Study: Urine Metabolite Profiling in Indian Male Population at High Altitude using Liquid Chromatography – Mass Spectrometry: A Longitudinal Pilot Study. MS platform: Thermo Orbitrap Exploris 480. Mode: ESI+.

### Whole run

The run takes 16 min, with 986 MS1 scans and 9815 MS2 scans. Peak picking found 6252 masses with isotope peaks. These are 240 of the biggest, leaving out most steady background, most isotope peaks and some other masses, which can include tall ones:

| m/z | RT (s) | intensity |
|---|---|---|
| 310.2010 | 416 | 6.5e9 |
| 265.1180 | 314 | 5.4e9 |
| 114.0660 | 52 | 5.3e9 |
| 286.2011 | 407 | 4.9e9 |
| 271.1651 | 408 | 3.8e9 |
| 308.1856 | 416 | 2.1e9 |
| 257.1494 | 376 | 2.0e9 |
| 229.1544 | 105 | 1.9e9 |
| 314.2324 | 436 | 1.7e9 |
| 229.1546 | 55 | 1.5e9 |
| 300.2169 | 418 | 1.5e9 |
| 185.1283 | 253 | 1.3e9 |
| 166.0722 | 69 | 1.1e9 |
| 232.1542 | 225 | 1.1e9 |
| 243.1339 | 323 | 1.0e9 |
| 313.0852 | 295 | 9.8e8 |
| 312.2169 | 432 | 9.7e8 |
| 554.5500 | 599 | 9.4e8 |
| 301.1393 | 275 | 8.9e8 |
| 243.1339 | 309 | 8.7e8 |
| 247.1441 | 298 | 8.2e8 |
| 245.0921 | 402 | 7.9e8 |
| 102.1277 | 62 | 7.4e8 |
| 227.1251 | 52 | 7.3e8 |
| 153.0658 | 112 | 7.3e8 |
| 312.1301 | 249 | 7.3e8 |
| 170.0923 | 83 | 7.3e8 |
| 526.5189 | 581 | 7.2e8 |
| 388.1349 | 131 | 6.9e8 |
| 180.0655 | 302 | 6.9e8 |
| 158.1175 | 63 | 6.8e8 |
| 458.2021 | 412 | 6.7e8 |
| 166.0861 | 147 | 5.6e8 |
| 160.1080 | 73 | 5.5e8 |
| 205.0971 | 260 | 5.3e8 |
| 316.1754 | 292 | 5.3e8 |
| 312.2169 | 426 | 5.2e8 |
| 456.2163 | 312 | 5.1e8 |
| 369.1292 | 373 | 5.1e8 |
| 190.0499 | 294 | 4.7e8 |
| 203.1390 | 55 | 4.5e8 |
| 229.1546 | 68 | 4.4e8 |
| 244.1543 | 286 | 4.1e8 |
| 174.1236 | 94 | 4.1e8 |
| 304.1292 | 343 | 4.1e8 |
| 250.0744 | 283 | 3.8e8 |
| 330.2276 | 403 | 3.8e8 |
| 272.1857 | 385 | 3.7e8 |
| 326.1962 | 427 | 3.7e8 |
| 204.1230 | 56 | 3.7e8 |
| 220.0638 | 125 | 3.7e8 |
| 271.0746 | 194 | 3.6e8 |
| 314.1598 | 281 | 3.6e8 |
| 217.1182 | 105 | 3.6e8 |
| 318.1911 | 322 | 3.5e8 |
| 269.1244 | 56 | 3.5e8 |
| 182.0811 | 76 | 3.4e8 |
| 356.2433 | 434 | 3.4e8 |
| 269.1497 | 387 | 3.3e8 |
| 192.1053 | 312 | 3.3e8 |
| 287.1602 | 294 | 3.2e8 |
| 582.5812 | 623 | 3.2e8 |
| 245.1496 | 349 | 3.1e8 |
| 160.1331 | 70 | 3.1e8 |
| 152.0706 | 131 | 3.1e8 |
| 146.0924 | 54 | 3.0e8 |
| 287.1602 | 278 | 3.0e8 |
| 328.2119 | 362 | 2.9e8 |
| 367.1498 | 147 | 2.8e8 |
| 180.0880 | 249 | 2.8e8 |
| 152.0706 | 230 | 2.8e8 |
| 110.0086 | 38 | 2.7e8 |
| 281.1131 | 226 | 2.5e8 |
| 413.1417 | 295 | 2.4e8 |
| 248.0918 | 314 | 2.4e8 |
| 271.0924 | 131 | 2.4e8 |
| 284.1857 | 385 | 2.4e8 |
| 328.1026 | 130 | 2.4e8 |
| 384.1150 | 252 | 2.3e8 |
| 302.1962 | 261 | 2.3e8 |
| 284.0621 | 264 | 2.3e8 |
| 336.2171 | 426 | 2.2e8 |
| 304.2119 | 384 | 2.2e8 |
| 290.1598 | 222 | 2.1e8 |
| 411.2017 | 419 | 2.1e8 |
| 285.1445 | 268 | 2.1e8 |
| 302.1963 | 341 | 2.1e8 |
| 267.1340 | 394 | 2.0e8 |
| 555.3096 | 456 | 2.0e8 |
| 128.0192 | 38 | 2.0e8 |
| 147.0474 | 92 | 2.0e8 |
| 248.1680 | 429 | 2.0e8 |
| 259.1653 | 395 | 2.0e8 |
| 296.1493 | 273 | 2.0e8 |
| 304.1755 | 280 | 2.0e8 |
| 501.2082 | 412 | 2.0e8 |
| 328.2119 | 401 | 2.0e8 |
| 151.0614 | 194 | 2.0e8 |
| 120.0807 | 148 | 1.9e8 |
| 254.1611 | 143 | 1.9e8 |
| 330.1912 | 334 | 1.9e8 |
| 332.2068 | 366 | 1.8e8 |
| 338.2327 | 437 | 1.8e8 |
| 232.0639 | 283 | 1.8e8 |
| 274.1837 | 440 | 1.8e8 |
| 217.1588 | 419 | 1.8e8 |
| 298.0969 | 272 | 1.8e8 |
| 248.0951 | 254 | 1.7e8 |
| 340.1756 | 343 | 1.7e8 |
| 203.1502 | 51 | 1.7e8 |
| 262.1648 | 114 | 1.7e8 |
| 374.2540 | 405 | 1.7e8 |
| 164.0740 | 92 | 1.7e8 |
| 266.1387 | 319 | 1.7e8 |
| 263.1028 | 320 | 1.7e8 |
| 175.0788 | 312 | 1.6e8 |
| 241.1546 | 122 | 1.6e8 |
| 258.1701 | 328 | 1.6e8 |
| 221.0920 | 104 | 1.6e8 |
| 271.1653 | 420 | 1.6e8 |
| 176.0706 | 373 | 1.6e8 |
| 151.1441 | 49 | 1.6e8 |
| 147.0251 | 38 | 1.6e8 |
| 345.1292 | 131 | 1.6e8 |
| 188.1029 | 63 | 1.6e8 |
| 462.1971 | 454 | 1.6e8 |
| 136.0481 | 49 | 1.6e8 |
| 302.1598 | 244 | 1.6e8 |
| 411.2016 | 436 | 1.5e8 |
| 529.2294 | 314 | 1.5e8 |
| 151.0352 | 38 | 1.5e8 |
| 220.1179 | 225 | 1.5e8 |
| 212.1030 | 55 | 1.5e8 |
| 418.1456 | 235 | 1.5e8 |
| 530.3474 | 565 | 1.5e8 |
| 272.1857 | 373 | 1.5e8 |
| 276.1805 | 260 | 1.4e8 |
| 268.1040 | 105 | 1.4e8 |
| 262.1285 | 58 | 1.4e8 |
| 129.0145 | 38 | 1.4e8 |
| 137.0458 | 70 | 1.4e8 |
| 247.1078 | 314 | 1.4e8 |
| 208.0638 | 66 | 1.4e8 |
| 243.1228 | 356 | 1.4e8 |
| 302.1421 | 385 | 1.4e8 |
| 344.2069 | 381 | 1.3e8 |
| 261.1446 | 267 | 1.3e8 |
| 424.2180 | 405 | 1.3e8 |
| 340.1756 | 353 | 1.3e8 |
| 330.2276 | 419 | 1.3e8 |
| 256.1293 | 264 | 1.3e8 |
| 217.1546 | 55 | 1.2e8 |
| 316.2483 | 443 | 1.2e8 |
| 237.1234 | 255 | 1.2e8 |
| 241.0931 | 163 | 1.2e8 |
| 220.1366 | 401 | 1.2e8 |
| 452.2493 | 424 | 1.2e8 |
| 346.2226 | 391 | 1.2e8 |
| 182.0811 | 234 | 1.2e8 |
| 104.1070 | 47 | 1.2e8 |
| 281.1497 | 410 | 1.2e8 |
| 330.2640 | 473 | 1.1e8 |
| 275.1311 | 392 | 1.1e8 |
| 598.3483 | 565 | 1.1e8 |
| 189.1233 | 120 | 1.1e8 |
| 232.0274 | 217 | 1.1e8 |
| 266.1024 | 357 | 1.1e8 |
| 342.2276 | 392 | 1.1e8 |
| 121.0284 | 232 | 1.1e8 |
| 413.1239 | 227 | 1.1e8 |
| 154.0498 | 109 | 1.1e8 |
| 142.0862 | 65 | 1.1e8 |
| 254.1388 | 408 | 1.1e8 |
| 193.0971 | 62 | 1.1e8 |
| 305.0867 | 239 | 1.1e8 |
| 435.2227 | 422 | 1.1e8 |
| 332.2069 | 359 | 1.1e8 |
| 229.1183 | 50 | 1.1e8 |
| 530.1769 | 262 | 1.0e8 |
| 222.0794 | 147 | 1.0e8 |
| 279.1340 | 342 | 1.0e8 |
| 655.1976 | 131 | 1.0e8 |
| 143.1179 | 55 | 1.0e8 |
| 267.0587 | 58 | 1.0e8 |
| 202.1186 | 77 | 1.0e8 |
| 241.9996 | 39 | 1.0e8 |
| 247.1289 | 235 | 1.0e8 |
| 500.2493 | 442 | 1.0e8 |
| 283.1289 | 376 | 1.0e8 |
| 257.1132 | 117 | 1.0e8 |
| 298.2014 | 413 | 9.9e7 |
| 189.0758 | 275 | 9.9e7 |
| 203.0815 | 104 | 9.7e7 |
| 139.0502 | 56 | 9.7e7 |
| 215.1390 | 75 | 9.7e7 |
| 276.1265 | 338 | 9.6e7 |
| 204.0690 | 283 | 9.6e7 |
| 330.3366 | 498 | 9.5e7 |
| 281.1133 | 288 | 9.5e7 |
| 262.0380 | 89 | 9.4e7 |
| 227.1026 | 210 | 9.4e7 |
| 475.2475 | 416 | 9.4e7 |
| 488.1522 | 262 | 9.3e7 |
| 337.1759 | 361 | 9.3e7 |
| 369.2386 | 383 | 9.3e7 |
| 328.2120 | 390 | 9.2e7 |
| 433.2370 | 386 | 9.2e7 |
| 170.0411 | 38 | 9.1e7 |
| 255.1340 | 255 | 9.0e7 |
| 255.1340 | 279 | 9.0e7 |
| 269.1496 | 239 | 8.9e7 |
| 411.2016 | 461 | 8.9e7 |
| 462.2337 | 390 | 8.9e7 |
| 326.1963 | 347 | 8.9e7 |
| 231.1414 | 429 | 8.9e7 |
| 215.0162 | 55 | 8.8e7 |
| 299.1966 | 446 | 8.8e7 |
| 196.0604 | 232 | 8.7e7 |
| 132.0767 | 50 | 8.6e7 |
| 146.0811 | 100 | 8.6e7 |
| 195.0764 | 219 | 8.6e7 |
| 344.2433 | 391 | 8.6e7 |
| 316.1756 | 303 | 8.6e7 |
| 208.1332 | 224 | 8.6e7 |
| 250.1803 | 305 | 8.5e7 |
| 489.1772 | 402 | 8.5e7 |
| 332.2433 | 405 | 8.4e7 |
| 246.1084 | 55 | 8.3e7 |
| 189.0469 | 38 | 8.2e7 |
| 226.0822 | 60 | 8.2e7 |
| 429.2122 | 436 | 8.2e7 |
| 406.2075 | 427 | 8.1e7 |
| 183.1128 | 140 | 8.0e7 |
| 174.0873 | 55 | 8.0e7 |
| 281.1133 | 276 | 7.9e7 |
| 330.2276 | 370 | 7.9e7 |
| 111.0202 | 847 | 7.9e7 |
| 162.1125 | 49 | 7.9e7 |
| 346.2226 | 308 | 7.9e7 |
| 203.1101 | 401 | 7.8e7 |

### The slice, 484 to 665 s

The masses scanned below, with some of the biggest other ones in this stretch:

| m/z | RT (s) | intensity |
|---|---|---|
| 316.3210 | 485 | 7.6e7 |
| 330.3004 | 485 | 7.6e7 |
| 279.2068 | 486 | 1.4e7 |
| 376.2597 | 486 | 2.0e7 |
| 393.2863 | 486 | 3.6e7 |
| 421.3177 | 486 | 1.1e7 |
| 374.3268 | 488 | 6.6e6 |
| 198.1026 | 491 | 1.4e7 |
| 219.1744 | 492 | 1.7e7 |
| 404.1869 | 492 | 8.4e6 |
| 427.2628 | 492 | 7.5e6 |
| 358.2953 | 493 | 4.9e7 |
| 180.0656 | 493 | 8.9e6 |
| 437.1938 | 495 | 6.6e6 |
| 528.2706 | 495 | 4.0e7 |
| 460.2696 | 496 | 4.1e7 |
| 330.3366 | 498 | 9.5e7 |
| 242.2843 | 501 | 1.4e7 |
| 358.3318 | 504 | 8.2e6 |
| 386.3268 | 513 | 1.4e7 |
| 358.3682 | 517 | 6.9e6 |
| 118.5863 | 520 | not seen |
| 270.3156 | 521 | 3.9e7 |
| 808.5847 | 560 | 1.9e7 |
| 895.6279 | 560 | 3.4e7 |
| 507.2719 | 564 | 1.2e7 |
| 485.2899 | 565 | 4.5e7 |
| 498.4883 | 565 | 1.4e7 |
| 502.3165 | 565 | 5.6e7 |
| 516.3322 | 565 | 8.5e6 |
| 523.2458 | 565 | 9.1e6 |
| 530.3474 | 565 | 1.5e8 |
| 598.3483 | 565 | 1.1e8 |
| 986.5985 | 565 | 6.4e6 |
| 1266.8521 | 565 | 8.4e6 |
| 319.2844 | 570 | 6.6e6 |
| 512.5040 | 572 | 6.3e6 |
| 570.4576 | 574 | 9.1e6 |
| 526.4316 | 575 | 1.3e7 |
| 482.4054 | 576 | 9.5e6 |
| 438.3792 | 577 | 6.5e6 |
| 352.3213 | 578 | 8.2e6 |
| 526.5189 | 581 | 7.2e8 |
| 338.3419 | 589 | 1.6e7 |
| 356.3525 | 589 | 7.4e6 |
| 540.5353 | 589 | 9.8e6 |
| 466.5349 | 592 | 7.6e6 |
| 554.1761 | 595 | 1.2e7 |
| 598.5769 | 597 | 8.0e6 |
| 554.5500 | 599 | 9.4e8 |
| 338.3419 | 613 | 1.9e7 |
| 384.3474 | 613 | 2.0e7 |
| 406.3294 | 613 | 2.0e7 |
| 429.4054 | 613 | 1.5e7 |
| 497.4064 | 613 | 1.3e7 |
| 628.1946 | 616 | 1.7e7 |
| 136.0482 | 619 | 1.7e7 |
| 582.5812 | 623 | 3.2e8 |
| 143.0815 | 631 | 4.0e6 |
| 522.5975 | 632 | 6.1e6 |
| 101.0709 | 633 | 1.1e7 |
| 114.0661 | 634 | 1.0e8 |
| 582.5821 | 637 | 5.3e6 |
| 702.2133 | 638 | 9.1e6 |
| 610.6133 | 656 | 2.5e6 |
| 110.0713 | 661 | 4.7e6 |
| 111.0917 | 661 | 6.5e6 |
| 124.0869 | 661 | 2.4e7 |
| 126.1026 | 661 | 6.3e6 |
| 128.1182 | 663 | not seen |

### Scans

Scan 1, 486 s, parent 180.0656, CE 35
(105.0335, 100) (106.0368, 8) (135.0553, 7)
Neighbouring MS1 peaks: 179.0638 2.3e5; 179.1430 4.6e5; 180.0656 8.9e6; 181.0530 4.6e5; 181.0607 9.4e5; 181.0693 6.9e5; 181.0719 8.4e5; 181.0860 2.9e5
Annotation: Composition C9H10NO3+; not identified further. Likely class: Benzene and substituted derivatives.
Peaks:
- 105.0335 = C7H5O+ loss of C2H5NO2

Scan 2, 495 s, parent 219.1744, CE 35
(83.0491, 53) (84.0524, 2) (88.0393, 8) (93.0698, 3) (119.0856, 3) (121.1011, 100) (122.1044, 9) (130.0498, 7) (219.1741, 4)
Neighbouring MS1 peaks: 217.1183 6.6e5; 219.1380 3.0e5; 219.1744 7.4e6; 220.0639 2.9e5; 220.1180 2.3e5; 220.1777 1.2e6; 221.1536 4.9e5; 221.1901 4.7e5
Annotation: Composition C15H23O+; not identified further. Likely class: Prenol lipids.
Peaks:
- 83.0491 = C5H7O+
- 121.1011 = C9H13+ loss of C6H10O
- 219.1741 = precursor

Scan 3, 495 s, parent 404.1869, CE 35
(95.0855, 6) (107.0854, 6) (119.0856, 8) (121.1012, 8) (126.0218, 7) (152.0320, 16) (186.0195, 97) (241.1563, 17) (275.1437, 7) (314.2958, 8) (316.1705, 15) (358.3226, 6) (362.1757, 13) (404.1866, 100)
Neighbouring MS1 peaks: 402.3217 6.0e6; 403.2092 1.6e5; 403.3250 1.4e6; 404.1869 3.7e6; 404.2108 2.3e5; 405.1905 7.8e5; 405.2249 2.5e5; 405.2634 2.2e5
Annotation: Ion C20H31NNaO4S+, likely [M+Na]+ of C20H31NO4S; structure open.
Peaks:
- 95.0855 = C7H11+
- 107.0854 = C8H11+
- 119.0856 = C9H11+
- 121.1012 = C9H13+
- 126.0218 = C2H8NO3S+
- 152.0320 = C5H7NNaO3+
- 186.0195 = C5H9NNaO3S+
- 241.1563 = C15H22NaO+
- 275.1437 = C15H24NaOS+
- 316.1705 = C17H27NNaOS+ loss of C3H4O3
- 362.1757 = C18H29NNaO3S+ loss of C2H2O
- 404.1866 = precursor

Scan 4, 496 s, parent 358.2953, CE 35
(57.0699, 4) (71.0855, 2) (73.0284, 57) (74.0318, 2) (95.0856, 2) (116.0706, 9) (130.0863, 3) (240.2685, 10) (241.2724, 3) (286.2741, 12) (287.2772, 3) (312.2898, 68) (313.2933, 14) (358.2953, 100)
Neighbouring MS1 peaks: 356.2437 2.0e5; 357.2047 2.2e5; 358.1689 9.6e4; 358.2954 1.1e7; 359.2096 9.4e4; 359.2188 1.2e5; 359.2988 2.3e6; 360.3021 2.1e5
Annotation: Ion formula probably C20H40NO4+.
Peaks:
- 57.0699 = C4H9+
- 73.0284 = C3H5O2+
- 116.0706 = C5H10NO2+
- 130.0863 = C6H12NO2+
- 240.2685 = C16H34N+
- 286.2741 = C17H36NO2+ loss of C3H4O2
- 312.2898 = C19H38NO2+ loss of CH2O2
- 358.2953 = precursor

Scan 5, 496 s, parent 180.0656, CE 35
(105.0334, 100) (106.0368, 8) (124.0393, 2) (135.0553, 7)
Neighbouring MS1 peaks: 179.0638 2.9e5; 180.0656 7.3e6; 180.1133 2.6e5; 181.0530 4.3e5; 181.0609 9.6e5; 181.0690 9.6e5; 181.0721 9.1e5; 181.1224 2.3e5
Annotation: Composition C9H10NO3+; not identified further. Likely class: Benzene and substituted derivatives.
Peaks:
- 105.0334 = C7H5O+ loss of C2H5NO2

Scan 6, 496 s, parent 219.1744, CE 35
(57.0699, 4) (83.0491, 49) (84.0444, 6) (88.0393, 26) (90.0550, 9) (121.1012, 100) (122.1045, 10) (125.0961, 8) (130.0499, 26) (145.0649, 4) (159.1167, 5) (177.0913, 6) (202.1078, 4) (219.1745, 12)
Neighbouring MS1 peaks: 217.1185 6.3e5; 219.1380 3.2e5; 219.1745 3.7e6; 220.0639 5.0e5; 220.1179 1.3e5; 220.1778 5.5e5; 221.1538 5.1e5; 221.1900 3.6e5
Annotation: Composition C15H23O+; not identified further.
Peaks:
- 57.0699 = C4H9+
- 83.0491 = C5H7O+
- 121.1012 = C9H13+ loss of C6H10O
- 125.0961 = C8H13O+ loss of C7H10
- 159.1167 = C12H15+ loss of C3H8O
- 219.1745 = precursor
Candidates for C15H22O [M+H]+, with the chance of each:
- Curlone, C=C1C=CC(C(C)CC(=O)C=C(C)C)CC1 0.19
- Turmerone, CC(C)=CC(=O)CC(C)C1=CCC(C)=CC1 0.12
- 2-methyl-6-(4-methylcyclohexa-2,4-dien-1-yl)hept-2-en-4-one, CC(C)=CC(=O)CC(C)C1C=CC(C)=CC1 0.08
- Tumerone, CC(C)=CC(=O)CC(C)C1=CC=C(C)CC1 0.03
- other 0.58

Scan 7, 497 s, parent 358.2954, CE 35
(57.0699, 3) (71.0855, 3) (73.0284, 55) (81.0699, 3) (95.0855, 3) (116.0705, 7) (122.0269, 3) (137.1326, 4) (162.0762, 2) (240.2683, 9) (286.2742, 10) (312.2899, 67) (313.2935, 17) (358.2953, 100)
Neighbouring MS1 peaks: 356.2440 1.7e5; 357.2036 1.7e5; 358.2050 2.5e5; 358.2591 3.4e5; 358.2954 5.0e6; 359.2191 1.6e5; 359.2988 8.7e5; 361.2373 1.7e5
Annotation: Ion formula probably C20H40NO4+.
Peaks:
- 57.0699 = C4H9+
- 71.0855 = C5H11+
- 73.0284 = C3H5O2+
- 81.0699 = C6H9+
- 95.0855 = C7H11+
- 116.0705 = C5H10NO2+
- 137.1326 = C10H17+
- 240.2683 = C16H34N+
- 286.2742 = C17H36NO2+ loss of C3H4O2
- 312.2899 = C19H38NO2+ loss of CH2O2
- 358.2953 = precursor

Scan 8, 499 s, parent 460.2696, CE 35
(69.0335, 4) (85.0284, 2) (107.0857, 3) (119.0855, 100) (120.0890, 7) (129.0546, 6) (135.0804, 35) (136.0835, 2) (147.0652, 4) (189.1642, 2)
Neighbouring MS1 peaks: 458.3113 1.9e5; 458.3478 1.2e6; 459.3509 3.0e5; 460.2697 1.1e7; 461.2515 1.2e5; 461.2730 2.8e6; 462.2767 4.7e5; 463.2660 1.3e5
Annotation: Formula only (level 4): ion C26H38NO6+; adduct uncertain.
Peaks:
- 69.0335 = C4H5O+
- 119.0855 = C9H11+
- 129.0546 = C6H9O3+
- 135.0804 = C9H11O+
- 147.0652 = C6H11O4+

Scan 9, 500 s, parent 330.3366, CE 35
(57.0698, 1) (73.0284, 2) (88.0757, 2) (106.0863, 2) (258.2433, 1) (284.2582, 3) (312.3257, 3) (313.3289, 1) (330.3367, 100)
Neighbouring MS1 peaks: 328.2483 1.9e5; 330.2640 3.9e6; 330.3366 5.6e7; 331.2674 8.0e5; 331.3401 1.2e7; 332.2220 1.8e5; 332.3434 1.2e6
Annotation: Composition C20H44NO2+; not identified further.
Peaks:
- 57.0698 = C4H9+
- 73.0284 = C3H5O2+
- 88.0757 = C4H10NO+
- 106.0863 = C4H12NO2+
- 258.2433 = C15H32NO2+ loss of C5H12
- 312.3257 = C20H42NO+ loss of H2O
- 330.3367 = precursor
Candidates, with the chance of each:
- 2-[hexadecyl(2-hydroxyethyl)amino]ethanol, CCCCCCCCCCCCCCCCN(CCO)CCO as [M+H]+ 0.24
- eicosanoate, CCCCCCCCCCCCCCCCCCCC(=O)O as [M+NH4]+ 0.16
- other 0.60

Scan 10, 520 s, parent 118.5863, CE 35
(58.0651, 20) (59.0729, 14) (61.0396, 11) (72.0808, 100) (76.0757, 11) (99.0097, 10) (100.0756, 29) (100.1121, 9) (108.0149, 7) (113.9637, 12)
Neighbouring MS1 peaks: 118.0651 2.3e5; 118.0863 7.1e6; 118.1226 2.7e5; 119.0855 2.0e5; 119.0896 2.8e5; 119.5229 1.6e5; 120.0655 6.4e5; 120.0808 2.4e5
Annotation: Not annotated.

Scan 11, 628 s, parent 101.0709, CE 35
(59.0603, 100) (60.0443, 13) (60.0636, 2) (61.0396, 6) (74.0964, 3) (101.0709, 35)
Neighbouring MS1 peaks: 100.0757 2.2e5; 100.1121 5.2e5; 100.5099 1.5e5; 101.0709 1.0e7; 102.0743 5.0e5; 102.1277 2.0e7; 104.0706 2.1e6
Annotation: Composition C4H9N2O+; not identified further. Likely class: Carboxylic acids and derivatives.
Peaks:
- 59.0603 = C2H7N2+ loss of C2H2O
- 60.0443 = C2H6NO+ loss of C2H3N
- 101.0709 = precursor

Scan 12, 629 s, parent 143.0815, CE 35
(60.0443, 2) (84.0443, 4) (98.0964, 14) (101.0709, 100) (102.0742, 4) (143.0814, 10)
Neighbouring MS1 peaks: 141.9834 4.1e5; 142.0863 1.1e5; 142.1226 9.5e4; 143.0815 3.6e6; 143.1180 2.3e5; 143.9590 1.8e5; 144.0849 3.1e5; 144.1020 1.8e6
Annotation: Ion C6H11N2O2+, likely [M+H]+ of C6H10N2O2; structure open.
Peaks:
- 84.0443 = C4H6NO+ loss of C2H5NO
- 101.0709 = C4H9N2O+ loss of C2H2O
- 143.0814 = precursor
Candidates for C6H10N2O2 [M+H]+, with the chance of each:
- N-[(Z)-2-acetamidoethenyl]acetamide, CC(=O)NC=CNC(C)=O 0.22
- CC(=O)N=C(C)NC(C)=O (in silico) 0.09
- other 0.69

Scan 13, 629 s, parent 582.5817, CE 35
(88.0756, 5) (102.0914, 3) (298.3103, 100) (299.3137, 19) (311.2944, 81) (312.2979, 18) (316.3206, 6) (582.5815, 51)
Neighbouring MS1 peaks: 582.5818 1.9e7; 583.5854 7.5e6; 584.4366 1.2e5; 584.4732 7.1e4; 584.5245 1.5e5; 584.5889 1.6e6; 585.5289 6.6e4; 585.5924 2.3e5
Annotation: Best formula C37H75NO3 as [M+H]+; not identified further.
Peaks:
- 88.0756 = C4H10NO+
- 298.3103 = C19H40NO+
- 311.2944 = C20H39O2+
- 316.3206 = C19H42NO2+
- 582.5815 = precursor

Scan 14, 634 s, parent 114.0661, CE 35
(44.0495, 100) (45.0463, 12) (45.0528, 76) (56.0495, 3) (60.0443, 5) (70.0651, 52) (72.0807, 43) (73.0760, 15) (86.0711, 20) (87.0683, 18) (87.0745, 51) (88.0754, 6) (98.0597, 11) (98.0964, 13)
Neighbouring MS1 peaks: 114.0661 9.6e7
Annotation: [M+H]+ of C4H7N3O; a weak lead is Creatinine, CN1CC(=O)NC1=N or something close to it. Some main peaks are unassigned, so the spectrum may be mixed.

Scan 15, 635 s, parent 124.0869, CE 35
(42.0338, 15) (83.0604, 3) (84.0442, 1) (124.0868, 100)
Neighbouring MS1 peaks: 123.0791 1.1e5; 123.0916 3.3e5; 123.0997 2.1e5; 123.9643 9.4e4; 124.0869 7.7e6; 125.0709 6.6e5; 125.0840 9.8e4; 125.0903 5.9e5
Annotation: Ion C6H10N3+, likely [M+H]+ of C6H9N3; structure open.
Peaks:
- 42.0338 = C2H4N+ loss of C4H6N2
- 83.0604 = C4H7N2+ loss of C2H3N
- 124.0868 = precursor
Candidates for C6H9N3 [M+H]+, with the chance of each:
- 2,4,6-trimethyl-1,3,5-triazine, Cc1nc(C)nc(C)n1 0.31
- other 0.69

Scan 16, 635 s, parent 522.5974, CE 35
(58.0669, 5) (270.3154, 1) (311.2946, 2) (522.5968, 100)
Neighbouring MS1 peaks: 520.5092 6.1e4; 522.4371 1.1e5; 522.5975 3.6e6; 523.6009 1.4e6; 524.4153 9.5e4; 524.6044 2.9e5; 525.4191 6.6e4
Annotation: Ion formula probably C36H76N+.

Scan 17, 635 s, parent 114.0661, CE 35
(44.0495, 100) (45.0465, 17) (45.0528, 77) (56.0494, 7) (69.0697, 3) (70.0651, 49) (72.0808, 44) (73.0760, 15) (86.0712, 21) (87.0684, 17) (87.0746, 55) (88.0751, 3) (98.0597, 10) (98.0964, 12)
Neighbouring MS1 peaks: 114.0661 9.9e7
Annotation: Tentatively Creatinine, CN1CC(=O)NC1=N (C4H7N3O, [M+H]+). Some main peaks are unassigned, so the spectrum may be mixed.

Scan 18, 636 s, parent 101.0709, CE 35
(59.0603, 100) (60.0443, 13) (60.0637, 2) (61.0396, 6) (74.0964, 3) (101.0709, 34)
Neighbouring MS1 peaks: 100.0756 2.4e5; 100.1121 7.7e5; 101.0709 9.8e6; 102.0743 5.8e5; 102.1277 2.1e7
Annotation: Ion C4H9N2O+, likely [M+H]+ of C4H8N2O; structure open. Likely class: Carboxylic acids and derivatives.
Peaks:
- 59.0603 = C2H7N2+ loss of C2H2O
- 60.0443 = C2H6NO+ loss of C2H3N
- 101.0709 = precursor
Candidates for C4H8N2O [M+H]+, with the chance of each:
- N-(1-aminoethylidene)acetamide, CC(=O)N=C(C)N 0.10
- N-(methyliminomethyl)acetamide, CN=CNC(C)=O 0.05
- other 0.85

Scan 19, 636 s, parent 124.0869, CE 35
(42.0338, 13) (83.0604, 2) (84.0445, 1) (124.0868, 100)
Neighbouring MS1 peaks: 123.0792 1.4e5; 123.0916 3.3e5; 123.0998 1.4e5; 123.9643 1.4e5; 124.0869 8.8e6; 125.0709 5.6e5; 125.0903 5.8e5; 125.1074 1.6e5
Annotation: Ion C6H10N3+, likely [M+H]+ of C6H9N3; structure open.
Peaks:
- 42.0338 = C2H4N+ loss of C4H6N2
- 83.0604 = C4H7N2+ loss of C2H3N
- 124.0868 = precursor
Candidates for C6H9N3 [M+H]+, with the chance of each:
- 2,4,6-trimethyl-1,3,5-triazine, Cc1nc(C)nc(C)n1 0.31
- other 0.69

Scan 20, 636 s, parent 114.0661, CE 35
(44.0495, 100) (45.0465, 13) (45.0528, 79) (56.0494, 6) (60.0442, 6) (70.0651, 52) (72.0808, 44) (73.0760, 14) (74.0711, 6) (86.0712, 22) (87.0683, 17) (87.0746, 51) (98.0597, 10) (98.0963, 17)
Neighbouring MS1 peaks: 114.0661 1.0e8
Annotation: [M+H]+ of C4H7N3O; a weak lead is Creatinine, CN1CC(=O)NC1=N or something close to it. Some main peaks are unassigned, so the spectrum may be mixed.

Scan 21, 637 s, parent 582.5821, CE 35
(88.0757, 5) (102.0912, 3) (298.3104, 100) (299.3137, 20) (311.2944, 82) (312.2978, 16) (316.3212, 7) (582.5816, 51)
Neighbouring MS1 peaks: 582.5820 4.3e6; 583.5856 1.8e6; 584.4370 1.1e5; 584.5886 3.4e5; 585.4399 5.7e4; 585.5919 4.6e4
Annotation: Ranked ion formulas (unconfirmed): C37H76NO3+, score 0.88. Top candidate: [M+H]+ of C37H75NO3. Assuming C37H76NO3+: assigned ions: 316.3212 C19H42NO2+, 311.2944 C20H39O2+, 298.3104 C19H40NO+, 88.0757 C4H10NO+.

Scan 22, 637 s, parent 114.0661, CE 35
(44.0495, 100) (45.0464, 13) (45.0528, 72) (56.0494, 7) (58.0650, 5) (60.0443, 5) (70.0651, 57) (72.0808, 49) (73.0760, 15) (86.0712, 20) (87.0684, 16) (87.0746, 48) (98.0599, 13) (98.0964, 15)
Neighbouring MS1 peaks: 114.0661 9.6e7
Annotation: Tentatively Creatinine, CN1CC(=O)NC1=N (C4H7N3O, [M+H]+). Some main peaks are unassigned, so the spectrum may be mixed.

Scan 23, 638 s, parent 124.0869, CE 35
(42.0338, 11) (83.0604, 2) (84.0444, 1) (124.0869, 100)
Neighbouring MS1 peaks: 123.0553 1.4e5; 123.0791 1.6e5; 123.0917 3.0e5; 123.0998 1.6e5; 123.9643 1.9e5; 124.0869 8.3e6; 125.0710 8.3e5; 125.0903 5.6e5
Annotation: Ion C6H10N3+, likely [M+H]+ of C6H9N3; structure open.
Peaks:
- 42.0338 = C2H4N+ loss of C4H6N2
- 83.0604 = C4H7N2+ loss of C2H3N
- 124.0869 = precursor
Candidates for C6H9N3 [M+H]+, with the chance of each:
- 2,4,6-trimethyl-1,3,5-triazine, Cc1nc(C)nc(C)n1 0.31
- other 0.69

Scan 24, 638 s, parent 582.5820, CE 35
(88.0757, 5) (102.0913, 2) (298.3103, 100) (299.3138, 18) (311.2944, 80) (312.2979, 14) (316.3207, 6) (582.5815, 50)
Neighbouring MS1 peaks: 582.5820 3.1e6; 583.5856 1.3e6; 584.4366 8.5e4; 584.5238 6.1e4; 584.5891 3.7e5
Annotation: Ranked ion formulas (unconfirmed): C37H76NO3+, score 0.88. Top candidate: [M+H]+ of C37H75NO3. Assuming C37H76NO3+: peaks explained: 316.3207 C19H42NO2+, 311.2944 C20H39O2+, 298.3103 C19H40NO+, 88.0757 C4H10NO+.

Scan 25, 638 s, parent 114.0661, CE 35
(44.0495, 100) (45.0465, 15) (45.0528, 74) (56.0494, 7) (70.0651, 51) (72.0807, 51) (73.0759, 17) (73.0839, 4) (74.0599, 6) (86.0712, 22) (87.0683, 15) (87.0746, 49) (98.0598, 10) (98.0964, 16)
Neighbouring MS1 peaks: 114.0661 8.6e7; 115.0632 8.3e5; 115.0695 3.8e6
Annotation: Tentatively Creatinine, CN1CC(=O)NC1=N (C4H7N3O, [M+H]+). Some main peaks are unassigned, so the spectrum may be mixed.

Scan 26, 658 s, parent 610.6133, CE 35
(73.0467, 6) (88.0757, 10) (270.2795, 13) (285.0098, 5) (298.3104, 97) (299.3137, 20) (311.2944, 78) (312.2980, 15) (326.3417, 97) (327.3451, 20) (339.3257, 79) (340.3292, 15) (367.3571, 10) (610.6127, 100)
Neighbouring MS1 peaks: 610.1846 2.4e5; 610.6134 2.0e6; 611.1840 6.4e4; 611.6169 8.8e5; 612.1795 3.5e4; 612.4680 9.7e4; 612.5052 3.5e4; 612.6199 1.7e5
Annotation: A weak lead: Cer 39:0;O2, C39H79NO3, [M+H]+.
Peaks:
- 88.0757 = C4H10NO+
- 270.2795 = C17H36NO+
- 298.3104 = C19H40NO+
- 311.2944 = C20H39O2+
- 326.3417 = C21H44NO+
- 339.3257 = C22H43O2+
- 367.3571 = C24H47O2+
- 610.6127 = precursor

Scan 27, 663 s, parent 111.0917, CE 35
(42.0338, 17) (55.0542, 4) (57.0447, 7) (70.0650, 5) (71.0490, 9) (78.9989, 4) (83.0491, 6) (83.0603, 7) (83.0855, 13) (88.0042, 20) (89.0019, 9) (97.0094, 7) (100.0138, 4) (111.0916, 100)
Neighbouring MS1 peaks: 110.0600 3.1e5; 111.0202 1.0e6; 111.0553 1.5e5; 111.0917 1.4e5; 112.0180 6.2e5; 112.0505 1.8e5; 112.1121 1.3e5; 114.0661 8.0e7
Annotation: Composition C6H11N2+; not identified further. The spectrum may be mixed.

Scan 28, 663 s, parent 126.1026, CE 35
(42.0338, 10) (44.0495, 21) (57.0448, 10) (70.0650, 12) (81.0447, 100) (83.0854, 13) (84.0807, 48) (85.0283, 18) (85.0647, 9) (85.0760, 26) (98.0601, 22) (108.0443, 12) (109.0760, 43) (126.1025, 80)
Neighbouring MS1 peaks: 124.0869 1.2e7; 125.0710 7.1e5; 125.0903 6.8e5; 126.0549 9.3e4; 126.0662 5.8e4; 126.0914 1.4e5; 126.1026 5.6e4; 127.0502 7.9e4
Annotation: Ion C6H12N3+, likely [M+H]+ of C6H11N3; structure open. The spectrum may be mixed.
Peaks:
- 42.0338 = C2H4N+ loss of C4H8N2
- 44.0495 = C2H6N+ loss of C4H6N2
- 57.0448 = C2H5N2+ loss of C4H7N
- 70.0650 = C4H8N+ loss of C2H4N2
- 81.0447 = C4H5N2+ loss of C2H7N
- 84.0807 = C5H10N+ loss of CH2N2
- 85.0760 = C4H9N2+ loss of C2H3N
- 109.0760 = C6H9N2+ loss of NH3
- 126.1025 = precursor

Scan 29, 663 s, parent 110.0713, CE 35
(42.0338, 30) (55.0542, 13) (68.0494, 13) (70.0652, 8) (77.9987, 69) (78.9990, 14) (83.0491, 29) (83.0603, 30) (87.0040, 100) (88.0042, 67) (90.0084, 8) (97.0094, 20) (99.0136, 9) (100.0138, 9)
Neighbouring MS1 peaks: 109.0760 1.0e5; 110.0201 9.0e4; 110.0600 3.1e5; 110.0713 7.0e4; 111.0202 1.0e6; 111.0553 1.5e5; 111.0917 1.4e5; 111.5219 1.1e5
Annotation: Ion formula probably C5H8N3+. This spectrum alone may not be enough to confirm it. The spectrum may be mixed.

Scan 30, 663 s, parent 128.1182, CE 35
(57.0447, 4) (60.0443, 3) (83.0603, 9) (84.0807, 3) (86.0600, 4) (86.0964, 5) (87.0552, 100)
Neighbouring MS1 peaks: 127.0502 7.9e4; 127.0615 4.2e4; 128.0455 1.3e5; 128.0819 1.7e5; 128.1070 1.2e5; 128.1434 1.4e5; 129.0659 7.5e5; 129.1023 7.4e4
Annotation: Ion C6H14N3+, likely [M+H]+ of C6H13N3; structure open. Some main peaks are unassigned, so the spectrum may be mixed.

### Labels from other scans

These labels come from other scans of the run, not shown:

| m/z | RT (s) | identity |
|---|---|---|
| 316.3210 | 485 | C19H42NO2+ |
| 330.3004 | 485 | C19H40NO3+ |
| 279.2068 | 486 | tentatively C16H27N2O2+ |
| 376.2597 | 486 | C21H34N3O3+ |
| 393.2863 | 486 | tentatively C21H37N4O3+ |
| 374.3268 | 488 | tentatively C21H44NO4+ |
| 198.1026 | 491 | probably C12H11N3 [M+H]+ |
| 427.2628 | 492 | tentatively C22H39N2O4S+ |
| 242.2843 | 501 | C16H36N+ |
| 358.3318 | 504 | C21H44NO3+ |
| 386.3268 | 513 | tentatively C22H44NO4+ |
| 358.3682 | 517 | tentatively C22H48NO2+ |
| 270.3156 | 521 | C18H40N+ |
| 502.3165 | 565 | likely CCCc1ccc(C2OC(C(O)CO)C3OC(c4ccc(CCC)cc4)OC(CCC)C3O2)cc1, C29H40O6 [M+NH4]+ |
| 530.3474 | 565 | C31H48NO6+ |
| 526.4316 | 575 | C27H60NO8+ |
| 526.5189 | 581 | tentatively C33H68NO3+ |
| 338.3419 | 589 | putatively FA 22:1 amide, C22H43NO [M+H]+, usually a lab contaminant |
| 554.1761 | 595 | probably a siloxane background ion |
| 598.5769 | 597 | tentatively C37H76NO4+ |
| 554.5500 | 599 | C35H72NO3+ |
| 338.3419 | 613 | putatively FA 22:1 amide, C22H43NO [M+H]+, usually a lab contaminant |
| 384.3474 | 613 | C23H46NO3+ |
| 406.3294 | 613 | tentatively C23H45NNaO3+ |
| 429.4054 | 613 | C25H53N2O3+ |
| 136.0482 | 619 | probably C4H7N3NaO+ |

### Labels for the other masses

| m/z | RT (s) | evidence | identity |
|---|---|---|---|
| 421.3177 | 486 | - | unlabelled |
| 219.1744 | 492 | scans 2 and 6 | C15H23O+ |
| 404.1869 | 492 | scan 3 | probably C20H31NO4S [M+Na]+ |
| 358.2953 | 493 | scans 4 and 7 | tentatively C20H40NO4+ |
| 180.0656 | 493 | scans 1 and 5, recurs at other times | C9H10NO3+ (perhaps background, or a peak's tail) |
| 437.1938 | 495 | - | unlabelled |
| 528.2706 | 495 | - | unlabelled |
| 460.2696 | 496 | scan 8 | C26H38NO6+ |
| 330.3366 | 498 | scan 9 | C20H44NO2+ |
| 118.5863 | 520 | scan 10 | unlabelled |
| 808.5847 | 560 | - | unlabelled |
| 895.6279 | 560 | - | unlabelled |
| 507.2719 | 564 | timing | probably [M+Na]+ of the molecule that gives 502.3165 (C29H40O6) |
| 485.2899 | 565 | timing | probably [M+H]+ of the molecule that gives 502.3165 (C29H40O6) |
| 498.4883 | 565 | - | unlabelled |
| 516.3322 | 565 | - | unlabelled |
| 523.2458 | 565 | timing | probably [M+K]+ of the molecule that gives 502.3165 (C29H40O6) |
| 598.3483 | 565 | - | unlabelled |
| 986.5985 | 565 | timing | probably [2M+NH4]+ of the molecule that gives 502.3165 (C29H40O6) |
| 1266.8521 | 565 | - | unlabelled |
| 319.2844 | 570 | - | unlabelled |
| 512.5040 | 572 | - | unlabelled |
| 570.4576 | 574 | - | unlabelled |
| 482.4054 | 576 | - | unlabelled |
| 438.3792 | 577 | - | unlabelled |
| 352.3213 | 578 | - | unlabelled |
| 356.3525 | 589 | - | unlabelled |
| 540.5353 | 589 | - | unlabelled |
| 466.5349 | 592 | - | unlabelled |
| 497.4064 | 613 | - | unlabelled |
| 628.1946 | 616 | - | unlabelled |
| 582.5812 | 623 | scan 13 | probably C37H75NO3 [M+H]+ |
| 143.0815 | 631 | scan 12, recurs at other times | probably C6H10N2O2 [M+H]+ (perhaps background, or a peak's tail) |
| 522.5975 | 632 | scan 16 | tentatively C36H76N+ |
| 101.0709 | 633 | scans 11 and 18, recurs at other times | probably C4H8N2O [M+H]+ (perhaps background, or a peak's tail) |
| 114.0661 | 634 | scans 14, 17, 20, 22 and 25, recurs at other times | tentatively Creatinine or an isomer, C4H7N3O [M+H]+ (the spectrum may be mixed) (perhaps background, or a peak's tail) |
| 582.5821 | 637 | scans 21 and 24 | unlabelled |
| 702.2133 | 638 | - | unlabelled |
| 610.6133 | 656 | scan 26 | tentatively Cer 39:0;O2, C39H79NO3 [M+H]+ |
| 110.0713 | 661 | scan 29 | tentatively C5H8N3+ (the spectrum may be mixed) |
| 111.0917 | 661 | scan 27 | probably C6H11N2+ (the spectrum may be mixed) |
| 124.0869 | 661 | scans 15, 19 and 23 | probably C6H9N3 [M+H]+ |
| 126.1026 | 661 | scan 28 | probably C6H11N3 [M+H]+ (the spectrum may be mixed) |
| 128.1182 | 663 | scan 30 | probably C6H13N3 [M+H]+ (the spectrum may be mixed) (not in the survey scan, so doubtful) |

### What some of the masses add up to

- At 565 s, 5 masses probably come from one molecule, likely CCCc1ccc(C2OC(C(O)CO)C3OC(c4ccc(CCC)cc4)OC(CCC)C3O2)cc1 (C29H40O6): 502.3165 [M+NH4]+, 485.2899 [M+H]+, 507.2719 [M+Na]+, 523.2458 [M+K]+ and 986.5985 [2M+NH4]+.